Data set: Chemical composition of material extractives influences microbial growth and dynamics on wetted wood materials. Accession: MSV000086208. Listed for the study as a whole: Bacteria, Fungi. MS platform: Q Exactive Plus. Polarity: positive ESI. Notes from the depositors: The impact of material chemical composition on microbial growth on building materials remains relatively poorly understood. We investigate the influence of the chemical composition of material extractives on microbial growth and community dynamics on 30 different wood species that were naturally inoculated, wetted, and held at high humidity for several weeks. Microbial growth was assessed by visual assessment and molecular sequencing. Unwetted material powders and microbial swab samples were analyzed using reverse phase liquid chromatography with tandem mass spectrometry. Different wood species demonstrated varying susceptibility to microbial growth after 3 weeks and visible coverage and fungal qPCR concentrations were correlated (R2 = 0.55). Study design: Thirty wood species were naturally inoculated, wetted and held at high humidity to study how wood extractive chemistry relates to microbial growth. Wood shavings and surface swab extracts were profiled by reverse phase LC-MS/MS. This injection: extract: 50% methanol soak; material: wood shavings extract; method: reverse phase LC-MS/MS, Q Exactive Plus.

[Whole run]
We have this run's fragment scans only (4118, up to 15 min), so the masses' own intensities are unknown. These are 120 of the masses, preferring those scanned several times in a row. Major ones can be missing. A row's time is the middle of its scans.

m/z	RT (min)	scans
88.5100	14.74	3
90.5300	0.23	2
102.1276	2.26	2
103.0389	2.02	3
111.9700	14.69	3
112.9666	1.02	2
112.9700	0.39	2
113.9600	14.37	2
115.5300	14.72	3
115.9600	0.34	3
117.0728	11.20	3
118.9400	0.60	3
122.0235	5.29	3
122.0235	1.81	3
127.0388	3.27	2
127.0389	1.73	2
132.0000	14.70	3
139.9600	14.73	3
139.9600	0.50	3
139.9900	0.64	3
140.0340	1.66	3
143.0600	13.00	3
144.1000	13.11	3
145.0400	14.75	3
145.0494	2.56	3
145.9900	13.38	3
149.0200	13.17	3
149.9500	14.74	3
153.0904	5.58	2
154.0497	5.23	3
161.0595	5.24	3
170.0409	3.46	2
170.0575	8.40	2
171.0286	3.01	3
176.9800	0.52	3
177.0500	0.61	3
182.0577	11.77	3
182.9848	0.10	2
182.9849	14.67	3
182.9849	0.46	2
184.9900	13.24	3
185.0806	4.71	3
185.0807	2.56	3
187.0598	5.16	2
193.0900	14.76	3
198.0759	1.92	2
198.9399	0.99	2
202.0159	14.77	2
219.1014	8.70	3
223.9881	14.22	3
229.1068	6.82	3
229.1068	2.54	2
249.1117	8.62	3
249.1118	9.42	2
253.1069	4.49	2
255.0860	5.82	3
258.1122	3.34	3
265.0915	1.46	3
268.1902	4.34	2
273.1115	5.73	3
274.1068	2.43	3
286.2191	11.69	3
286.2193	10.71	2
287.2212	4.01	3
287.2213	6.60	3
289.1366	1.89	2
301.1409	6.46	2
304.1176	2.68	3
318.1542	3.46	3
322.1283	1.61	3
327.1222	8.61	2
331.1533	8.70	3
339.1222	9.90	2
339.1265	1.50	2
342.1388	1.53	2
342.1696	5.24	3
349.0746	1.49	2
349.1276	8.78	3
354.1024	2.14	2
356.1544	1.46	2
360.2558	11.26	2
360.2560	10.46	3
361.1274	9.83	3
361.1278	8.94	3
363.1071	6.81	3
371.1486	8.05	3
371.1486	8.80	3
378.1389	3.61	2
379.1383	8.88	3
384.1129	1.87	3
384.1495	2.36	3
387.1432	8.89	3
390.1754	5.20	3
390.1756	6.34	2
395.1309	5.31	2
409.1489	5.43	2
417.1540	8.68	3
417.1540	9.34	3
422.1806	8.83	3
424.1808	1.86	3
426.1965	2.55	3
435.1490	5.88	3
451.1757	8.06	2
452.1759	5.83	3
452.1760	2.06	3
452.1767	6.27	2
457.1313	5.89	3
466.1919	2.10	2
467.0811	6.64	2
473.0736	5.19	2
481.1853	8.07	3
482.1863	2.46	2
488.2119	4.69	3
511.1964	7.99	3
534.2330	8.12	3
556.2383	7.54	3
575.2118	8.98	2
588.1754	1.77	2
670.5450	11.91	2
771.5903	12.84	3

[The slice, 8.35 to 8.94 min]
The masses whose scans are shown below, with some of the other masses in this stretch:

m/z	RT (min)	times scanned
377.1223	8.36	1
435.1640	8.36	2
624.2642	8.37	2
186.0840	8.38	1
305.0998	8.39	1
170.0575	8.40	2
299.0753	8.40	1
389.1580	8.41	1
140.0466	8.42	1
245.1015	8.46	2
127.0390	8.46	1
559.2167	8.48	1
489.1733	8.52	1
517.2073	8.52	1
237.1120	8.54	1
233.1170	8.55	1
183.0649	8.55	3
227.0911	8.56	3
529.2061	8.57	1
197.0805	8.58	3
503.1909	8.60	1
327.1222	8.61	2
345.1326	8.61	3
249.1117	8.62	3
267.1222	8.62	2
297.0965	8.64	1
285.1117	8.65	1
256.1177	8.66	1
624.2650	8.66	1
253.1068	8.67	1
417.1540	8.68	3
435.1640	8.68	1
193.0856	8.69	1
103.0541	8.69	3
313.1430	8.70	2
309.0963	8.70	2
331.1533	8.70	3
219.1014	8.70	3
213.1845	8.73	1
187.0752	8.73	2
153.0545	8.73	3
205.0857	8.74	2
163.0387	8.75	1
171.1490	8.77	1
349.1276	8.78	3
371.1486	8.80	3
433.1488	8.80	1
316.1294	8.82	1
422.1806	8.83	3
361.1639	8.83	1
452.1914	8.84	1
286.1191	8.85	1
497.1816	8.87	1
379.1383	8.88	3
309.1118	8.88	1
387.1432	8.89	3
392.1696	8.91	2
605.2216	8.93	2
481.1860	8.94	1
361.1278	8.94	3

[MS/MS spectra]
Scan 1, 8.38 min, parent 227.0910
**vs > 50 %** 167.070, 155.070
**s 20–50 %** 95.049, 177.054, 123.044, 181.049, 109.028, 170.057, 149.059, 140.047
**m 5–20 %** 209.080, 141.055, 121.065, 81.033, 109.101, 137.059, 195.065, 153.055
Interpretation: Composition C11H15O5+; not identified further.
Annotated peaks: 209.080 C11H13O4+ (H2O lost) | 195.065 C10H11O4+ (CH4O lost) | 181.049 C9H9O4+ (C2H6O lost) | 177.054 C10H9O3+ | 170.057 C8H10O4+• | 167.070 C9H11O3+ (C2H4O2 lost) | 155.070 C8H11O3+ (C3H4O2 lost) | 153.055 C8H9O3+ (C3H6O2 lost) | 149.059 C9H9O2+ (C2H6O3 lost) | 141.055 C7H9O3+ (C4H6O2 lost) | 140.047 C7H8O3+• | 137.059 C8H9O2+ (C3H6O3 lost) | 123.044 C7H7O2+ | 121.065 C8H9O+ | 109.101 C8H13+ | 109.028 C6H5O2+ | 95.049 C6H7O+ | 81.033 C5H5O+

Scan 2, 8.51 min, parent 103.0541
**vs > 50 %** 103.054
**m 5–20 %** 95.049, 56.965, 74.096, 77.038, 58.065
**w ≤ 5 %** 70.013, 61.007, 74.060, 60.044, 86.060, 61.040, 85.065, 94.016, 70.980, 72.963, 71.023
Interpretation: Composition C8H7+; not identified further. This ion alone may not settle the call.

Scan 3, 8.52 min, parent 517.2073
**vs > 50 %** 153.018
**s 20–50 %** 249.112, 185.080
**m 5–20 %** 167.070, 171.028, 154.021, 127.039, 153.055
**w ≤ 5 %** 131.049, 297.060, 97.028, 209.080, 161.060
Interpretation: Best ion formula, uncertain: C27H33O10+. This scan alone may not settle the call.
Annotated peaks: 297.060 C13H13O8+ | 249.112 C14H17O4+ | 185.080 C9H13O4+ | 171.028 C7H7O5+ | 167.070 C9H11O3+ | 153.055 C8H9O3+ | 153.018 C7H5O4+ | 131.049 C9H7O+ | 127.039 C6H7O3+

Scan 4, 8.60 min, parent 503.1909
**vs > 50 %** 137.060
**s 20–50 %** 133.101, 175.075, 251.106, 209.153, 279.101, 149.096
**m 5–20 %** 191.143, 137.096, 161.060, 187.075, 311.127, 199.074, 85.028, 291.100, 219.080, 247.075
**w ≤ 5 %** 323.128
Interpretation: Likely Dehydrodiconiferyl alcohol 4-O-beta-D-glucopyranoside, COc1cc(C2Oc3c(OC)cc(C=CCO)cc3C2CO)ccc1OC1OC(CO)C(O)C(O)C1O or a close isomer (C26H32O11, [M+H-H2O]+).
Possible structures for C26H32O11 [M+H-H2O]+ (probability): Dehydrodiconiferyl alcohol 4-O-beta-D-glucopyranoside, COc1cc(C2Oc3c(OC)cc(C=CCO)cc3C2CO)ccc1OC1OC(CO)C(O)C(O)C1O, p=25% | other, p=75%
Annotated peaks: 323.128 C20H19O4+ | 311.127 C19H19O4+ | 279.101 C18H15O3+ | 251.106 C17H15O2+ | 247.075 C17H11O2+ | 219.080 C16H11O+ | 209.153 C13H21O2+ | 199.074 C13H11O2+ | 191.143 C13H19O+ | 187.075 C12H11O2+ | 175.075 C11H11O2+ | 161.060 C10H9O2+ | 149.096 C10H13O+ | 137.096 C9H13O+ | 137.060 C8H9O2+ | 133.101 C10H13+ | 85.028 C4H5O2+

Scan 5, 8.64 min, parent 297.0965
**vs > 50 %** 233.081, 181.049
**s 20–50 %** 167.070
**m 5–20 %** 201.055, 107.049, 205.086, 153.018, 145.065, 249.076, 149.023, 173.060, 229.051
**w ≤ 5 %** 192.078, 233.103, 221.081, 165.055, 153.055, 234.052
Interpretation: Ion C14H17O7+, likely [M+H]+ of C14H16O7; structure open.
Annotated peaks: 249.076 C13H13O5+ (CH4O2 lost) | 233.081 C13H13O4+ (CH2O2 + H2O lost) | 221.081 C12H13O4+ (C2H4O3 lost) | 205.086 C12H13O3+ (C2H4O4 lost) | 201.055 C12H9O3+ | 181.049 C9H9O4+ | 173.060 C11H9O2+ | 167.070 C9H11O3+ | 165.055 C9H9O3+ | 153.055 C8H9O3+ | 153.018 C7H5O4+ | 149.023 C8H5O3+ | 145.065 C10H9O+ | 107.049 C7H7O+

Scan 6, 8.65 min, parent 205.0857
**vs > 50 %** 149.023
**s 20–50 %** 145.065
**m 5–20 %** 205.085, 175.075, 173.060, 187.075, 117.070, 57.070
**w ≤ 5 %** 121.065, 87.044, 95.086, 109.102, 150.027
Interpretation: Composition C12H13O3+; not identified further.
Annotated peaks: 205.085 precursor | 187.075 C12H11O2+ (H2O lost) | 175.075 C11H11O2+ (CH2O lost) | 173.060 C11H9O2+ (CH4O lost) | 149.023 C8H5O3+ (C4H8 lost) | 145.065 C10H9O+ (C2H4O2 lost) | 121.065 C8H9O+ (C4H4O2 lost) | 117.070 C9H9+ (C3H4O3 lost) | 87.044 C4H7O2+ | 57.070 C4H9+

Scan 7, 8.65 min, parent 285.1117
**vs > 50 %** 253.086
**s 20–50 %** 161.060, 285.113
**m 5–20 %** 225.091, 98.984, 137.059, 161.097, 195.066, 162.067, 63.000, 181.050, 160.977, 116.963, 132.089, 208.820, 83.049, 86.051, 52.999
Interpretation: Composition C17H17O4+; not identified further.
Annotated peaks: 285.113 precursor | 253.086 C16H13O3+ (CH4O lost) | 225.091 C15H13O2+ (C2H4O2 lost) | 195.066 C10H11O4+ (C7H6 lost) | 181.050 C9H9O4+ | 161.097 C11H13O+ | 161.060 C10H9O2+ | 137.059 C8H9O2+ | 83.049 C5H7O+

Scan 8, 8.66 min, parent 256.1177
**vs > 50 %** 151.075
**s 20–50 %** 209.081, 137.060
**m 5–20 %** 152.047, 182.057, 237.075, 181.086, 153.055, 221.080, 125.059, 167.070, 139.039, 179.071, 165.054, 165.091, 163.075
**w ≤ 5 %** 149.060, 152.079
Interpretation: Ion C12H18NO5+, likely [M+NH4]+ of C12H14O5; structure open.
Annotated peaks: 221.080 C12H13O4+ (H2O + NH3 lost) | 209.081 C11H13O4+ (CH5NO lost) | 182.057 C9H10O4+• | 181.086 C10H13O3+ (C2H5NO2 lost) | 179.071 C10H11O3+ (C2H7NO2 lost) | 167.070 C9H11O3+ (C3H7NO2 lost) | 165.091 C10H13O2+ (C2H5NO3 lost) | 165.054 C9H9O3+ (C3H9NO2 lost) | 163.075 C10H11O2+ (C2H7NO3 lost) | 153.055 C8H9O3+ | 152.047 C8H8O3+• | 151.075 C9H11O2+ | 149.060 C9H9O2+ | 139.039 C7H7O3+ | 137.060 C8H9O2+ | 125.059 C7H9O2+

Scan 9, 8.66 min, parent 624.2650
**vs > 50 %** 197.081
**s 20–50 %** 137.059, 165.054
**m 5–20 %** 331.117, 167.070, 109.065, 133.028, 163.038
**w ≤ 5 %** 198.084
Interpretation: Ion C30H42NO13+, likely [M+NH4]+ of C30H38O13; structure open.
Annotated peaks: 331.117 C18H19O6+ | 197.081 C10H13O4+ | 167.070 C9H11O3+ | 165.054 C9H9O3+ | 163.038 C9H7O3+ | 137.059 C8H9O2+ | 133.028 C8H5O2+ | 109.065 C7H9O+

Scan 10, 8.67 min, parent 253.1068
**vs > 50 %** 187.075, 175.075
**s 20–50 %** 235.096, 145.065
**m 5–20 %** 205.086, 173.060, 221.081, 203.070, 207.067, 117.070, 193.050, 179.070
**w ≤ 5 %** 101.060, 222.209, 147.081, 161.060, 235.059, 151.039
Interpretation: Ion C13H17O5+, likely [M+H]+ of C13H16O5; structure open.
Annotated peaks: 235.096 C13H15O4+ (H2O lost) | 221.081 C12H13O4+ (CH4O lost) | 205.086 C12H13O3+ (CH4O2 lost) | 203.070 C12H11O3+ | 193.050 C10H9O4+ (C3H8O lost) | 187.075 C12H11O2+ | 179.070 C10H11O3+ (C3H6O2 lost) | 175.075 C11H11O2+ (C2H6O3 lost) | 173.060 C11H9O2+ | 161.060 C10H9O2+ (C3H8O3 lost) | 151.039 C8H7O3+ | 145.065 C10H9O+ | 117.070 C9H9+ | 101.060 C5H9O2+

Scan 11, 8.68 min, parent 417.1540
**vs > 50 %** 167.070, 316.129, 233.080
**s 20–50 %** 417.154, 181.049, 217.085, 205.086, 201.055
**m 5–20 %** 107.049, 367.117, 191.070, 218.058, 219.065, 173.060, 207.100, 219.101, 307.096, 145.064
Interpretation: Ion C22H25O8+, likely [M+H]+ of C22H24O8; structure open.
Annotated peaks: 417.154 precursor | 367.117 C21H19O6+ | 316.129 C18H20O5+• | 307.096 C19H15O4+ | 233.080 C13H13O4+ | 219.101 C13H15O3+ | 219.065 C12H11O4+ | 217.085 C13H13O3+ | 207.100 C12H15O3+ | 205.086 C12H13O3+ | 201.055 C12H9O3+ | 191.070 C11H11O3+ | 181.049 C9H9O4+ | 173.060 C11H9O2+ | 167.070 C9H11O3+ | 145.064 C10H9O+ | 107.049 C7H7O+

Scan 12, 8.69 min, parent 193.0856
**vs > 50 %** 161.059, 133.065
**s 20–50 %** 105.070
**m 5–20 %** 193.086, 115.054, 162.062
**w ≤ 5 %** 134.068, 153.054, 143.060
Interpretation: Composition C11H13O3+; not identified further. Likely class: Phenols.
Annotated peaks: 193.086 precursor | 161.059 C10H9O2+ (CH4O lost) | 133.065 C9H9O+ (C2H4O2 lost) | 115.054 C9H7+ (C2H6O3 lost) | 105.070 C8H9+ (C3H4O3 lost)

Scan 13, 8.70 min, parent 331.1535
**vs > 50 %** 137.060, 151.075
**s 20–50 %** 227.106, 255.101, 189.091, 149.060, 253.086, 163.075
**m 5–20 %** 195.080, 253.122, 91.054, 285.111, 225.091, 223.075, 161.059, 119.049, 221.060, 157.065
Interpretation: Ion C19H23O5+, likely [M+H]+ of C19H22O5; structure open.
Annotated peaks: 285.111 C17H17O4+ (C2H6O lost) | 255.101 C16H15O3+ (C3H8O2 lost) | 253.122 C17H17O2+ (C2H6O3 lost) | 253.086 C16H13O3+ | 227.106 C15H15O2+ | 225.091 C15H13O2+ | 195.080 C14H11O+ | 189.091 C12H13O2+ | 163.075 C10H11O2+ | 161.059 C10H9O2+ | 157.065 C11H9O+ | 151.075 C9H11O2+ | 149.060 C9H9O2+ | 137.060 C8H9O2+ | 119.049 C8H7O+ | 91.054 C7H7+

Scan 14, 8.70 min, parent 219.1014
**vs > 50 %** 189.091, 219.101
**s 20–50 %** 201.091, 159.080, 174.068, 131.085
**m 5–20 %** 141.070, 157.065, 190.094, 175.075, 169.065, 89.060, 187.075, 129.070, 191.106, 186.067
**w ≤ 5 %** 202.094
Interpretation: Composition C13H15O3+; not identified further.
Annotated peaks: 219.101 precursor | 201.091 C13H13O2+ (H2O lost) | 191.106 C12H15O2+ (CO lost) | 189.091 C12H13O2+ (CH2O lost) | 187.075 C12H11O2+ (CH4O lost) | 175.075 C11H11O2+ (C2H4O lost) | 174.068 C11H10O2+• | 169.065 C12H9O+ | 159.080 C11H11O+ (C2H4O2 lost) | 157.065 C11H9O+ (C2H6O2 lost) | 141.070 C11H9+ (C2H6O3 lost) | 131.085 C10H11+ (C3H4O3 lost) | 129.070 C10H9+ (C3H6O3 lost)

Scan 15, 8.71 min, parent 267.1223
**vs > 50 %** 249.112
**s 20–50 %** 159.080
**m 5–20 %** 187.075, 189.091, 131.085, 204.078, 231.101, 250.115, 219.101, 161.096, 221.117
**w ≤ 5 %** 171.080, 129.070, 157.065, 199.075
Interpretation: Ion C14H19O5+, likely [M+H]+ of C14H18O5; structure open.
Annotated peaks: 249.112 C14H17O4+ (H2O lost) | 231.101 C14H15O3+ (2 H2O lost) | 221.117 C13H17O3+ (CH2O2 lost) | 219.101 C13H15O3+ (CH4O2 lost) | 189.091 C12H13O2+ (C2H6O3 lost) | 187.075 C12H11O2+ | 171.080 C12H11O+ | 161.096 C11H13O+ | 159.080 C11H11O+ | 157.065 C11H9O+ | 131.085 C10H11+ | 129.070 C10H9+

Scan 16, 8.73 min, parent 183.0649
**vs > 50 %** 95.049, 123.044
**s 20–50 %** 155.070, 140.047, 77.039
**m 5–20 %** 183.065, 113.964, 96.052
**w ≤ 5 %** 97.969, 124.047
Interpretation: Putatively Syringaldehyde (C9H10O4, [M+H]+): COc1cc(C=O)cc(OC)c1O. (Phenols).
Annotated peaks: 183.065 precursor | 155.070 C8H11O3+ (CO lost) | 140.047 C7H8O3+• | 123.044 C7H7O2+ (C2H4O2 lost) | 95.049 C6H7O+ (C3H4O3 lost) | 77.039 C6H5+ phenyl

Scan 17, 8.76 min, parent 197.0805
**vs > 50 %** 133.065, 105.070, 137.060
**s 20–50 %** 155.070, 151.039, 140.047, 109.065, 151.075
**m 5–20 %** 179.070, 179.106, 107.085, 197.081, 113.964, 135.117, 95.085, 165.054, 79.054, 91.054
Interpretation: Ion C10H13O4+, likely [M+H]+ of C10H12O4; structure open.
Annotated peaks: 197.081 precursor | 179.070 C10H11O3+ (H2O lost) | 165.054 C9H9O3+ (CH4O lost) | 155.070 C8H11O3+ (C2H2O lost) | 151.075 C9H11O2+ (CH2O2 lost) | 151.039 C8H7O3+ (C2H6O lost) | 140.047 C7H8O3+• | 137.060 C8H9O2+ (C2H4O2 lost) | 133.065 C9H9O+ (CH2O2 + H2O lost) | 109.065 C7H9O+ (C3H4O3 lost) | 107.085 C8H11+ (C2H2O4 lost) | 105.070 C8H9+ (C2H4O4 lost) | 95.085 C7H11+ | 91.054 C7H7+ | 79.054 C6H7+

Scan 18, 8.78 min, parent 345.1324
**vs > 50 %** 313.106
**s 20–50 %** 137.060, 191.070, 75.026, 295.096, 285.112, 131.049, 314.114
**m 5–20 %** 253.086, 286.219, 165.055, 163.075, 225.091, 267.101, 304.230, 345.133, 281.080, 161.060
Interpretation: Best ion formula, uncertain: C19H21O6+. This scan alone may not settle the call.
Annotated peaks: 345.133 precursor | 314.114 C18H18O5+• | 313.106 C18H17O5+ (CH4O lost) | 295.096 C18H15O4+ | 285.112 C17H17O4+ (C2H4O2 lost) | 281.080 C17H13O4+ | 267.101 C17H15O3+ (C2H6O3 lost) | 253.086 C16H13O3+ (C3H8O3 lost) | 225.091 C15H13O2+ | 191.070 C11H11O3+ | 165.055 C9H9O3+ | 163.075 C10H11O2+ | 161.060 C10H9O2+ | 137.060 C8H9O2+ | 131.049 C9H7O+

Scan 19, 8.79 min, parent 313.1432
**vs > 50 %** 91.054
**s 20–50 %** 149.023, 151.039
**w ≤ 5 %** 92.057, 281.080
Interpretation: Benzyl butyl phthalate, CCCCOC(=O)c1ccccc1C(=O)OCc1ccccc1 or a close isomer (C19H20O4, [M+H]+). Likely class: Benzene and substituted derivatives.
Possible structures for C19H20O4 [M+H]+ (probability): Benzyl butyl phthalate, CCCCOC(=O)c1ccccc1C(=O)OCc1ccccc1, p=47% | other, p=53%
Annotated peaks: 151.039 C8H7O3+ | 149.023 C8H5O3+ | 91.054 C7H7+

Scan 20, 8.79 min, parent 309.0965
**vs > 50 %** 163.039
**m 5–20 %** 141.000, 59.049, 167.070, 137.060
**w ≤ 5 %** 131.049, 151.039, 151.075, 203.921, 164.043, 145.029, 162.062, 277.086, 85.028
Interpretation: Ion C15H17O7+, likely [M+H]+ of C15H16O7; structure open.
Possible structures for C15H16O7 [M+H]+ (probability): CC1OC(Oc2ccc3ccc(=O)oc3c2)C(O)C(O)C1O, p=6% | O=C(C=Cc1ccc(O)c(O)c1)OC1CC(O)=CC(O)C1O, p=5% | other, p=89%
Annotated peaks: 167.070 C9H11O3+ | 163.039 C9H7O3+ | 137.060 C8H9O2+ | 131.049 C9H7O+ | 59.049 C3H7O+

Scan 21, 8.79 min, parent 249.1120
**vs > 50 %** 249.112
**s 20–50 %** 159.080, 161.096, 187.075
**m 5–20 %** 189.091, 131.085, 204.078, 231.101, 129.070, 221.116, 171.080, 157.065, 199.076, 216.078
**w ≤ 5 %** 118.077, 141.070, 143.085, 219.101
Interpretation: Comes out with scan 15, and together they fit one molecule, C14H18O5, as [M+H]+ there and [M+H-H2O]+ here. That would make the ion C14H17O4+.
Annotated peaks: 249.112 precursor | 231.101 C14H15O3+ (H2O lost) | 221.116 C13H17O3+ (CO lost) | 219.101 C13H15O3+ (CH2O lost) | 216.078 C13H12O3+• | 204.078 C12H12O3+• | 199.076 C13H11O2+ | 189.091 C12H13O2+ (C2H4O2 lost) | 187.075 C12H11O2+ (C2H6O2 lost) | 171.080 C12H11O+ (C2H6O3 lost) | 161.096 C11H13O+ (C3H4O3 lost) | 159.080 C11H11O+ (C3H6O3 lost) | 157.065 C11H9O+ (C3H8O3 lost) | 143.085 C11H11+ | 141.070 C11H9+ | 131.085 C10H11+ | 129.070 C10H9+ | 118.077 C9H10+•

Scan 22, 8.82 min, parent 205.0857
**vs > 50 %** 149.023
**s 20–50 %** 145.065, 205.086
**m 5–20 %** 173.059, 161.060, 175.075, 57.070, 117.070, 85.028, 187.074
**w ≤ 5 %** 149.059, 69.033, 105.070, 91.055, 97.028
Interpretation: Composition C12H13O3+; not identified further. Likely class: Benzene and substituted derivatives.
Annotated peaks: 205.086 precursor | 187.074 C12H11O2+ (H2O lost) | 175.075 C11H11O2+ (CH2O lost) | 173.059 C11H9O2+ (CH4O lost) | 161.060 C10H9O2+ (C2H4O lost) | 149.059 C9H9O2+ (C3H4O lost) | 149.023 C8H5O3+ (C4H8 lost) | 145.065 C10H9O+ (C2H4O2 lost) | 117.070 C9H9+ (C3H4O3 lost) | 105.070 C8H9+ | 85.028 C4H5O2+ | 69.033 C4H5O+ | 57.070 C4H9+

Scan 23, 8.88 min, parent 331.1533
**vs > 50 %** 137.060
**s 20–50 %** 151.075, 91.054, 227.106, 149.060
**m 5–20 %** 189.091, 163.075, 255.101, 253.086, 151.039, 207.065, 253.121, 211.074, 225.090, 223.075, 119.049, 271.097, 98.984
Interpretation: Ion C19H23O5+, likely [M+H]+ of C19H22O5; structure open.
Annotated peaks: 271.097 C16H15O4+ (C3H8O lost) | 255.101 C16H15O3+ (C3H8O2 lost) | 253.121 C17H17O2+ (C2H6O3 lost) | 253.086 C16H13O3+ | 227.106 C15H15O2+ | 225.090 C15H13O2+ | 211.074 C14H11O2+ | 207.065 C11H11O4+ | 189.091 C12H13O2+ | 163.075 C10H11O2+ | 151.075 C9H11O2+ | 151.039 C8H7O3+ | 149.060 C9H9O2+ | 137.060 C8H9O2+ | 119.049 C8H7O+ | 91.054 C7H7+

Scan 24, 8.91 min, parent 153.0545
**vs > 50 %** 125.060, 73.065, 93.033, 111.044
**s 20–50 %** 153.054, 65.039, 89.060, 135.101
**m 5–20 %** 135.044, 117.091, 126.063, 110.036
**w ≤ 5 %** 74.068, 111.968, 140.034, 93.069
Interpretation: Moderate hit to Vanillin, COc1cc(C=O)ccc1O; C8H8O3 as [M+H]+. The formula is firmer than the structure. Could also be 3-Methylsalicylic acid (Cc1cccc(C(=O)O)c1O).
Annotated peaks: 153.054 precursor | 125.060 C7H9O2+ (CO lost) | 111.044 C6H7O2+ (C2H2O lost) | 93.033 C6H5O+ (C2H4O2 lost) | 65.039 C5H5+ (C3H4O3 lost)

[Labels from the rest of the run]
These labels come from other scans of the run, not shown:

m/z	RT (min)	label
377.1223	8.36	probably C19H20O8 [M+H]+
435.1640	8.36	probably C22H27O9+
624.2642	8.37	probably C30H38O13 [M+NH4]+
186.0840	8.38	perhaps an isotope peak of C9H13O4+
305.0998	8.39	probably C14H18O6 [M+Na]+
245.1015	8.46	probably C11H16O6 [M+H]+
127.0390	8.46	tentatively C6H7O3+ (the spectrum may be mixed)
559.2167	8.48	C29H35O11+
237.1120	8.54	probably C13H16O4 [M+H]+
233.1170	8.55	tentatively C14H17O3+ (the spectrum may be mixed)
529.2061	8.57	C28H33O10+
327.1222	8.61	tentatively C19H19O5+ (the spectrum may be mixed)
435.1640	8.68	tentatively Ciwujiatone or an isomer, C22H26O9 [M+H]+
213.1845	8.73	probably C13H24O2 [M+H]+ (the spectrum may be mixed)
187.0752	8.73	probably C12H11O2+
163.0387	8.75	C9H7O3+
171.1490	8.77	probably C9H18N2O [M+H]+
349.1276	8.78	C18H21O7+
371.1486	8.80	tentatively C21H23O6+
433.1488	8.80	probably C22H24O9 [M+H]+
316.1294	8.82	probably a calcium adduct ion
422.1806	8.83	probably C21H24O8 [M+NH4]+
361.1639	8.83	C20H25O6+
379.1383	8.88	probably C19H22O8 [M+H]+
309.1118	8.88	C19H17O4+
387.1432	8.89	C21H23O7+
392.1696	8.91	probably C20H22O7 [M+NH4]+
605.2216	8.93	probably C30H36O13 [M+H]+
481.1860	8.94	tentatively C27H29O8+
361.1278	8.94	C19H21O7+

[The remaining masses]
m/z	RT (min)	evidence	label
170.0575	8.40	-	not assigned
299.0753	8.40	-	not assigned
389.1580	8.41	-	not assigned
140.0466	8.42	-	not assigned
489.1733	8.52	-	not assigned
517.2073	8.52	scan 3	tentatively C27H33O10+
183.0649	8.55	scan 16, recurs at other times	putatively Syringaldehyde, C9H10O4 [M+H]+ (perhaps background, or a peak's tail)
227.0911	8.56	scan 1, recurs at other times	C11H15O5+ (perhaps background, or a peak's tail)
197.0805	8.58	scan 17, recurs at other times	probably C10H12O4 [M+H]+ (perhaps background, or a peak's tail)
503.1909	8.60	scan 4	likely Dehydrodiconiferyl alcohol 4-O-beta-D-glucopyranoside or an isomer, C26H32O11 [M+H-H2O]+
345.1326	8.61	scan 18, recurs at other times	tentatively C19H21O6+ (perhaps background, or a peak's tail)
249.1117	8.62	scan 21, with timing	probably [M+H-H2O]+ of the molecule that gives 267.1222 (C14H18O5)
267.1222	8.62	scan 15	probably C14H18O5 [M+H]+
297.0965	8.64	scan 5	probably C14H16O7 [M+H]+
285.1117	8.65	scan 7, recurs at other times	C17H17O4+ (perhaps background, or a peak's tail)
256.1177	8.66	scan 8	probably C12H14O5 [M+NH4]+
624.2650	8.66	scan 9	probably C30H38O13 [M+NH4]+
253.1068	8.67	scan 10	probably C13H16O5 [M+H]+
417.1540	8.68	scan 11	probably C22H24O8 [M+H]+
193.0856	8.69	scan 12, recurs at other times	C11H13O3+ (perhaps background, or a peak's tail)
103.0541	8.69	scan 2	probably C8H7+
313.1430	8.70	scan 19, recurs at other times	Benzyl butyl phthalate or an isomer, C19H20O4 [M+H]+, usually a lab contaminant (perhaps background, or a peak's tail)
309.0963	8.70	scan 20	probably C15H16O7 [M+H]+
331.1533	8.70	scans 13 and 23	probably C19H22O5 [M+H]+
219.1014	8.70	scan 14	C13H15O3+
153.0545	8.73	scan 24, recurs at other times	tentatively Vanillin or an isomer, C8H8O3 [M+H]+ (perhaps background, or a peak's tail)
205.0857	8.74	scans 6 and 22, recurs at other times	C12H13O3+ (perhaps background, or a peak's tail)
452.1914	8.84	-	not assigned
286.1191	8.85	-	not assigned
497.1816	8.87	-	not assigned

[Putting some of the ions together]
- At 8.62 min, 2 masses probably come from one molecule, C14H18O5: 267.1222 [M+H]+ and 249.1117 [M+H-H2O]+.